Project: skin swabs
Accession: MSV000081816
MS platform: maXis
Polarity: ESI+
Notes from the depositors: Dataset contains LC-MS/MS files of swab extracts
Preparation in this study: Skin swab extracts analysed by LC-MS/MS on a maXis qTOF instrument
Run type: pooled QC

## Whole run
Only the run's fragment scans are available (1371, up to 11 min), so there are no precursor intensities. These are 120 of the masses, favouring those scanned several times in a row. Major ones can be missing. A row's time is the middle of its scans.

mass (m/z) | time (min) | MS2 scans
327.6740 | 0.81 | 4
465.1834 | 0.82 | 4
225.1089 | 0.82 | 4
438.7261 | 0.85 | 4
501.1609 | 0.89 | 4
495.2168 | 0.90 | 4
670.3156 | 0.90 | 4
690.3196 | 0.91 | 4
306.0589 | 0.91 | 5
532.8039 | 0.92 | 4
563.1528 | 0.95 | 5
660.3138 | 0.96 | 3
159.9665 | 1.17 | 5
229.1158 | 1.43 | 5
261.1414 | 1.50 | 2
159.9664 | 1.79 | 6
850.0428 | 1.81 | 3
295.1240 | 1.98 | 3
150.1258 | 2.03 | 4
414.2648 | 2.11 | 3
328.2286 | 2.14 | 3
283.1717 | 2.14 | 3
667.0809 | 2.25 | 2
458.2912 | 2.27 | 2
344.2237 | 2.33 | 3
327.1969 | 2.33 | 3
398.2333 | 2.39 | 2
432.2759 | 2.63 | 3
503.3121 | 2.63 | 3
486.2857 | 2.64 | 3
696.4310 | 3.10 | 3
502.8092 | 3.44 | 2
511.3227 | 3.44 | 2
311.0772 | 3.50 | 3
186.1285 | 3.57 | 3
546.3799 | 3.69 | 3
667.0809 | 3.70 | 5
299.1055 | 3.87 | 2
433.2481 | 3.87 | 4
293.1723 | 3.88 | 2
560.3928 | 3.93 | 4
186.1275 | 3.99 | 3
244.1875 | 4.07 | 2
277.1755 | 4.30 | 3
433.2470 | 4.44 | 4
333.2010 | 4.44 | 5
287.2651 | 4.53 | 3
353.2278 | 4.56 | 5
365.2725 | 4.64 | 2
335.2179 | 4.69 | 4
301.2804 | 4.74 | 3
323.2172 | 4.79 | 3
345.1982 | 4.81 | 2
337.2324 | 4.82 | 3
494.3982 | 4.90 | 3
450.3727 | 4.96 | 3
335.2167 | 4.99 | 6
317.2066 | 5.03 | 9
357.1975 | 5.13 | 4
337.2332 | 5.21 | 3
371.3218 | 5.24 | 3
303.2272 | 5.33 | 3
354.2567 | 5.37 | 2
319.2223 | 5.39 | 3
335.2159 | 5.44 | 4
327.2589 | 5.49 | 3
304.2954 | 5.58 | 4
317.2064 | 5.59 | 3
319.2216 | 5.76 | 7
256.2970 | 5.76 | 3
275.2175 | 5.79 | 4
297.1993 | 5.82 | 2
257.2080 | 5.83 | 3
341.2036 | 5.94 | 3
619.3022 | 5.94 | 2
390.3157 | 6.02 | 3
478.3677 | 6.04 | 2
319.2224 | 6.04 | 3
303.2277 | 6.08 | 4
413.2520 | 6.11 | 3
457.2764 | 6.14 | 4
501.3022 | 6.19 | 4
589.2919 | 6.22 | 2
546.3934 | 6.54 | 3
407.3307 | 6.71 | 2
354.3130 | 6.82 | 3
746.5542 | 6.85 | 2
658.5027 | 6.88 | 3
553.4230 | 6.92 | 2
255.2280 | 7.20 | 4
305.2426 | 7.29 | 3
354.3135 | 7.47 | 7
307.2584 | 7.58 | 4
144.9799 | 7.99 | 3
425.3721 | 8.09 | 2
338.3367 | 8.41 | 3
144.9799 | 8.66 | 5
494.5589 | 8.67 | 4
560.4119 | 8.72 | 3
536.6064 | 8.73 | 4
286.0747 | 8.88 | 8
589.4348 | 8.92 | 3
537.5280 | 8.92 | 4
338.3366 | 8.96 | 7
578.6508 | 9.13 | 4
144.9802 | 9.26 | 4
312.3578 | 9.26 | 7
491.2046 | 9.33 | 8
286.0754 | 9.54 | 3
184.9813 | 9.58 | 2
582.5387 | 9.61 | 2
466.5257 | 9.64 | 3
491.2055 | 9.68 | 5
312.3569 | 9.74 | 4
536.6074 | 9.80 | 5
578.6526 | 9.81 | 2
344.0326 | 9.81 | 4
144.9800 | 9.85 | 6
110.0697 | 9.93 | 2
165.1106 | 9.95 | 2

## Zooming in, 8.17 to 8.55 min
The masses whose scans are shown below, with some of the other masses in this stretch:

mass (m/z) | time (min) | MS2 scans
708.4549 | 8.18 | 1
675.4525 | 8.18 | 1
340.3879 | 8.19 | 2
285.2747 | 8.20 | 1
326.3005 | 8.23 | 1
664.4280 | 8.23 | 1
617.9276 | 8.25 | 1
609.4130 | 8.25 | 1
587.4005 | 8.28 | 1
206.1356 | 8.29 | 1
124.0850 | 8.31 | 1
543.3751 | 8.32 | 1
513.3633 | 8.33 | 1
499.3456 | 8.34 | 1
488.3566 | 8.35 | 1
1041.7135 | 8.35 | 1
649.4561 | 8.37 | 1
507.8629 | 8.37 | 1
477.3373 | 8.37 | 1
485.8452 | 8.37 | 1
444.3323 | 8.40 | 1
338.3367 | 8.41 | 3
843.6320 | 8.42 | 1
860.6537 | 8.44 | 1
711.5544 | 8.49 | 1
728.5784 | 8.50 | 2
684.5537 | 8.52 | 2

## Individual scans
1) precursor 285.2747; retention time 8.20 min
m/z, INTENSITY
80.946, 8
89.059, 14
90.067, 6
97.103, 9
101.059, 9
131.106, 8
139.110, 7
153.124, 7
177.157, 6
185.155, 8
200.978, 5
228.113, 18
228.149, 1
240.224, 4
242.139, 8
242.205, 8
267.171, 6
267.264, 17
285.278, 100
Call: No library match. No confident formula. Neutral losses: H2O to 267.264. Low-mass fragments fit 89.059 C4H9O2+.

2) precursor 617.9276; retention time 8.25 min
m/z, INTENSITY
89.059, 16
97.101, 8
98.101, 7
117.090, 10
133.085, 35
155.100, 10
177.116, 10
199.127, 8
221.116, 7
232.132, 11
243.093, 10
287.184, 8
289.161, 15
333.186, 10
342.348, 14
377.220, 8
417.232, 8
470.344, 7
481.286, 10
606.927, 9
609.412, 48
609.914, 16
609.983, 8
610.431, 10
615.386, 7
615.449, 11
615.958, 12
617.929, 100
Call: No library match. No confident formula. Low-mass fragments fit 97.101 C7H13+, 89.059 C4H9O2+.

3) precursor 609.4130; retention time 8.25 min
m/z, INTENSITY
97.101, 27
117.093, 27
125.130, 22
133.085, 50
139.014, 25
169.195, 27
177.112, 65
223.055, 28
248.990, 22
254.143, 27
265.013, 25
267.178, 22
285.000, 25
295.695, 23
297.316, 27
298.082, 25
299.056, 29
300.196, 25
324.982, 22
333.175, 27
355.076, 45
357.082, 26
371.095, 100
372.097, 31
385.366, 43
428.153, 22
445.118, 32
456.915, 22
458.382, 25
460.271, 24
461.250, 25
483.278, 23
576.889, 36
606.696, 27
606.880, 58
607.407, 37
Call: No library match. No confident formula. Low-mass fragments fit 169.195 C12H25+, 117.093 C6H13O2+, 97.101 C7H13+.

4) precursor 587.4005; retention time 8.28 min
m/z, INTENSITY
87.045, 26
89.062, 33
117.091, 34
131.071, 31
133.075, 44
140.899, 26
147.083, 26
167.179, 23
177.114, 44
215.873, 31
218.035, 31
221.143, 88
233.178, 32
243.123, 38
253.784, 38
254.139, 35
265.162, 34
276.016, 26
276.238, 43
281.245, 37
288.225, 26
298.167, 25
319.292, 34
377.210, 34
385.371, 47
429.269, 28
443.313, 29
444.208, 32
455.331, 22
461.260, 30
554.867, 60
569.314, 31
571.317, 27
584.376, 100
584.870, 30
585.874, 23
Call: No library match. No confident formula. Low-mass fragments fit 167.179 C12H23+, 87.045 C4H7O2+.

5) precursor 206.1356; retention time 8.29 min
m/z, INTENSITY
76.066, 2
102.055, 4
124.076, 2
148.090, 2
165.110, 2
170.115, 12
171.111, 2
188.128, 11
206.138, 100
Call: Likely Dexpanthenol, CC(C)(CO)C(O)C(=O)NCCCO (C9H19NO4, [M+H]+). Class: Fatty Acyls.
Candidates for C9H19NO4 [M+H]+, with the chance of each:
- 0.90 Dexpanthenol, CC(C)(CO)C(O)C(=O)NCCCO
- 0.10 other
Assigned peaks:
- 206.138: C9H20NO4+ precursor
- 188.128: C9H18NO3+ (loss of H2O)
- 165.110: C7H17O4+ (loss of C2H3N)
- 124.076: C7H10NO+
- 102.055: C4H8NO2+ (piece *C(=O)NCCCO)

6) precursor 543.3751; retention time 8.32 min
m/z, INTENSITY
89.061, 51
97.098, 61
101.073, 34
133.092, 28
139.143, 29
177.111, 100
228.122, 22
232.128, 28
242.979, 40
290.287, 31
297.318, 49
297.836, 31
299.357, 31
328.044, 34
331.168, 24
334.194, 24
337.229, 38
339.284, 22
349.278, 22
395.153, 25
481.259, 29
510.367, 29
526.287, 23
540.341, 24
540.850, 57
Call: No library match. No confident formula. Low-mass fragments fit 101.073 C4H9N2O+, 89.061 C4H9O2+.

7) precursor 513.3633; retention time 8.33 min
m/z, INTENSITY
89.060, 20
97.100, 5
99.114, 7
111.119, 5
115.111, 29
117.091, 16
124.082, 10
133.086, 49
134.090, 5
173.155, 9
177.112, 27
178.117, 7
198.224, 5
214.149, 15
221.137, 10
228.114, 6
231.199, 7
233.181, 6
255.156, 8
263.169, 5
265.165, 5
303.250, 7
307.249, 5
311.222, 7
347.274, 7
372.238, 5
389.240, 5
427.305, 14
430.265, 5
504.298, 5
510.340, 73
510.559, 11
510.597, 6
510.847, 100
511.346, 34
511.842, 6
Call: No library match. No confident formula. Low-mass fragments fit 97.100 C7H13+, 89.060 C4H9O2+.

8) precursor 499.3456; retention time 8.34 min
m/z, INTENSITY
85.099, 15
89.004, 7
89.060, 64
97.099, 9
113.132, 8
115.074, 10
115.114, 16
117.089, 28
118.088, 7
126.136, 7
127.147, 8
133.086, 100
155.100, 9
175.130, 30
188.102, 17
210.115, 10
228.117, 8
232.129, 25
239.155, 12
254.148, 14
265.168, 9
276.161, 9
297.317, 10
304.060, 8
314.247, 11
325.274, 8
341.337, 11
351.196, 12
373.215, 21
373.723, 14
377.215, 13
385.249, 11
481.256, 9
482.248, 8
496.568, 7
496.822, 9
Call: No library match. No confident formula. Low-mass fragments fit 127.147 C9H19+, 118.088 C5H12NO2+, 113.132 C8H17+, 97.099 C7H13+, 89.060 C4H9O2+.

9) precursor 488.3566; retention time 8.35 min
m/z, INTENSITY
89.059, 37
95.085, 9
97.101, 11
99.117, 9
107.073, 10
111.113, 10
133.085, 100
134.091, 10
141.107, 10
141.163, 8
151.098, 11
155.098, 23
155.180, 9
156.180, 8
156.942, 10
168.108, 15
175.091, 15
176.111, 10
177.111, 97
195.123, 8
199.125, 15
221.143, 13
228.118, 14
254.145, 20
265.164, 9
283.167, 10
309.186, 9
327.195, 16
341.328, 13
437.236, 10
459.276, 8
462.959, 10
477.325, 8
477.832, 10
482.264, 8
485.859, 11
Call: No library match. No confident formula. Low-mass fragments fit 155.180 C11H23+, 141.163 C10H21+, 99.117 C7H15+, 97.101 C7H13+, 89.059 C4H9O2+.

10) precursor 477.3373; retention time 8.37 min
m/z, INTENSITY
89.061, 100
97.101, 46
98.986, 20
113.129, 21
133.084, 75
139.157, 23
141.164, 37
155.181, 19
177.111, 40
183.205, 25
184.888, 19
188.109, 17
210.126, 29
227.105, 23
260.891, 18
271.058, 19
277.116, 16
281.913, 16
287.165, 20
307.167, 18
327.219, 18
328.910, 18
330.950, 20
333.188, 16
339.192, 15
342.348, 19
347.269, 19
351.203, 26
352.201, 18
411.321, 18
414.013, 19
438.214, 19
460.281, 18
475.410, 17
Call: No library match. No confident formula. Low-mass fragments fit 155.181 C11H23+, 141.164 C10H21+, 97.101 C7H13+, 89.061 C4H9O2+.

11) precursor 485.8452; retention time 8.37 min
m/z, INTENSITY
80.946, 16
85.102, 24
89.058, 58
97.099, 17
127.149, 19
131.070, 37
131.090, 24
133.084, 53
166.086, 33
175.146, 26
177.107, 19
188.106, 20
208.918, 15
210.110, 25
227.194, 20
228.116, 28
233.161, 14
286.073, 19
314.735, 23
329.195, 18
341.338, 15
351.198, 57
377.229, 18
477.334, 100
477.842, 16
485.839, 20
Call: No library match. No confident formula. Low-mass fragments fit 127.149 C9H19+, 89.058 C4H9O2+, 85.102 C6H13+.

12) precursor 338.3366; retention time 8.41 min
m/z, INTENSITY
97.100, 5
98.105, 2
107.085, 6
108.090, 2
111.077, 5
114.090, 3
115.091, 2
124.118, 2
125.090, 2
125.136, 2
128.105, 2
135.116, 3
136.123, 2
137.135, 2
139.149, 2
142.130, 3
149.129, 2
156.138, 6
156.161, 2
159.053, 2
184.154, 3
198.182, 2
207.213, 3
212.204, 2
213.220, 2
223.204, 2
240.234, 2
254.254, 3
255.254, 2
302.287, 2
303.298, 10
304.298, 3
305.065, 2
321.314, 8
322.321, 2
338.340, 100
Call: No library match. No confident formula. Neutral losses: H2O + NH3 to 303.298. Low-mass fragments fit 97.100 C7H13+.

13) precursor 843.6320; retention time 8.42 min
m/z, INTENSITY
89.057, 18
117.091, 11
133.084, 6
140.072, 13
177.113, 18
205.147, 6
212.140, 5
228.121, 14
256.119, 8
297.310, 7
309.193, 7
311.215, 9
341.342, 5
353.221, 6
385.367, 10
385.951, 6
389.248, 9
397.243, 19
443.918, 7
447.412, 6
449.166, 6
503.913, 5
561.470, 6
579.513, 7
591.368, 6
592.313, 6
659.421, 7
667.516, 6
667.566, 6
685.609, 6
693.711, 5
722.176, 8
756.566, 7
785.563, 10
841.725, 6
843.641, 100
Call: Best ion formula, uncertain: C49H88NaO9+. This spectrum alone may not be enough to confirm it.

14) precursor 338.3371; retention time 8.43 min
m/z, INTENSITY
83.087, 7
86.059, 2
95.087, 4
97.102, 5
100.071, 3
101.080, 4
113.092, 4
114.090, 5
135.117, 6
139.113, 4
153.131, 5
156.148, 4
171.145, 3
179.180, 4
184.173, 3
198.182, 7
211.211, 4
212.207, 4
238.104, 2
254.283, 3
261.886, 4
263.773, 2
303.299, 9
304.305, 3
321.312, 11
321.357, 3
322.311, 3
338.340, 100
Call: Composition C22H44NO+; not identified further. A better scan would help confirm this.

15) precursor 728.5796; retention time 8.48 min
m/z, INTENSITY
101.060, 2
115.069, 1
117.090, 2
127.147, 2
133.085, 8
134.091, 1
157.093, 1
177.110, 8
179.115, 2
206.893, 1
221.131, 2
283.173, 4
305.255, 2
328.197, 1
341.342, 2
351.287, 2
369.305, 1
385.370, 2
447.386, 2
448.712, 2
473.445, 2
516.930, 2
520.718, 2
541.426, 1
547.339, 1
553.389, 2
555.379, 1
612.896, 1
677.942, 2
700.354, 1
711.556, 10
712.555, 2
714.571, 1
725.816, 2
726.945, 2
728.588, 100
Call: Best ion formula, uncertain: C38H82NO11+. A better scan would help confirm this.
Assigned peaks:
- 728.588: C38H82NO11+ precursor
- 712.555: C37H78NO11+ (loss of CH4)
- 711.556: C38H79O11+ (loss of NH3)
- 351.287: C22H39O3+
- 341.342: C22H45O2+
- 328.197: C13H30NO8+
- 283.173: C12H27O7+
- 221.131: C17H17+
- 127.147: C9H19+
- 117.090: C6H13O2+
- 101.060: C5H9O2+

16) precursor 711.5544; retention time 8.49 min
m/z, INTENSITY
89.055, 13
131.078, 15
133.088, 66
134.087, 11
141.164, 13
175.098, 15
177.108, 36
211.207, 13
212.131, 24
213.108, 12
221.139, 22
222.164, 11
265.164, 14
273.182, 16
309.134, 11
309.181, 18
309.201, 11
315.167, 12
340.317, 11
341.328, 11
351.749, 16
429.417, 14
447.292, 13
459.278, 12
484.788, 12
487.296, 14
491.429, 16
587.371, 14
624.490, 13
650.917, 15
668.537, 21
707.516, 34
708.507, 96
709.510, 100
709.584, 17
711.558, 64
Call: Best ion formula, uncertain: C38H79O11+. A better scan would help confirm this. Much of the strong signal is not assigned to this ion.

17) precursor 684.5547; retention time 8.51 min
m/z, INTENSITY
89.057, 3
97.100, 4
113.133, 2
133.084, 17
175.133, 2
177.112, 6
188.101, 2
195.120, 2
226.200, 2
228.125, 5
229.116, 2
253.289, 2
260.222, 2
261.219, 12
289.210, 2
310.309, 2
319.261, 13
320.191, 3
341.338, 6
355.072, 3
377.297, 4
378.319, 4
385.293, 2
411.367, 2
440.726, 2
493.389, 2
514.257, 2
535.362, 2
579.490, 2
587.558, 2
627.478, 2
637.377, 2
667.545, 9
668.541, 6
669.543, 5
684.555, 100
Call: Best ion formula, uncertain: C36H78NO10+. Another ion of the same compound would help confirm this.
Assigned peaks:
- 684.555: C36H78NO10+ precursor
- 378.319: C20H44NO5+
- 341.338: C22H45O2+
- 319.261: C21H35O2+
- 310.309: C20H40NO+
- 261.219: C18H29O+
- 260.222: C14H30NO3+
- 253.289: C18H37+
- 228.125: C11H18NO4+
- 175.133: C9H19O3+
- 113.133: C8H17+
- 97.100: C7H13+

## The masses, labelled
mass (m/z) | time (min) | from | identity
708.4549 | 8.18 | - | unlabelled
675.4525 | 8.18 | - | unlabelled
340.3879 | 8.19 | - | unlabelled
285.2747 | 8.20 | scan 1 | unlabelled
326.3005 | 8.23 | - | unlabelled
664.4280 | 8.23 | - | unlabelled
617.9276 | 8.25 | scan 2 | unlabelled
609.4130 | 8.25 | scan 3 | unlabelled
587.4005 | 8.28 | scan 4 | unlabelled
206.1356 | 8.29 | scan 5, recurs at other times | likely Dexpanthenol, C9H19NO4 [M+H]+ (perhaps background, or a peak's tail)
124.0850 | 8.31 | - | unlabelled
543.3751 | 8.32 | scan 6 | unlabelled
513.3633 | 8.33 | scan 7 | unlabelled
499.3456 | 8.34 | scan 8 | unlabelled
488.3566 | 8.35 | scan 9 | unlabelled
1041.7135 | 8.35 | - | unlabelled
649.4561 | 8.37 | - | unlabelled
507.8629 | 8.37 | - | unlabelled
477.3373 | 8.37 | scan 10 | unlabelled
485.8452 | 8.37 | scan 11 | unlabelled
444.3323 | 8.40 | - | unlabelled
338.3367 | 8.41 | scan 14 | probably C22H44NO+
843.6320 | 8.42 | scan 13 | tentatively C49H88NaO9+
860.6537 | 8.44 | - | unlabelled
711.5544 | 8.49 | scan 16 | tentatively C38H79O11+ (the spectrum may be mixed)
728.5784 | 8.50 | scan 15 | tentatively C38H82NO11+
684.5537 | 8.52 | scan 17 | tentatively C36H78NO10+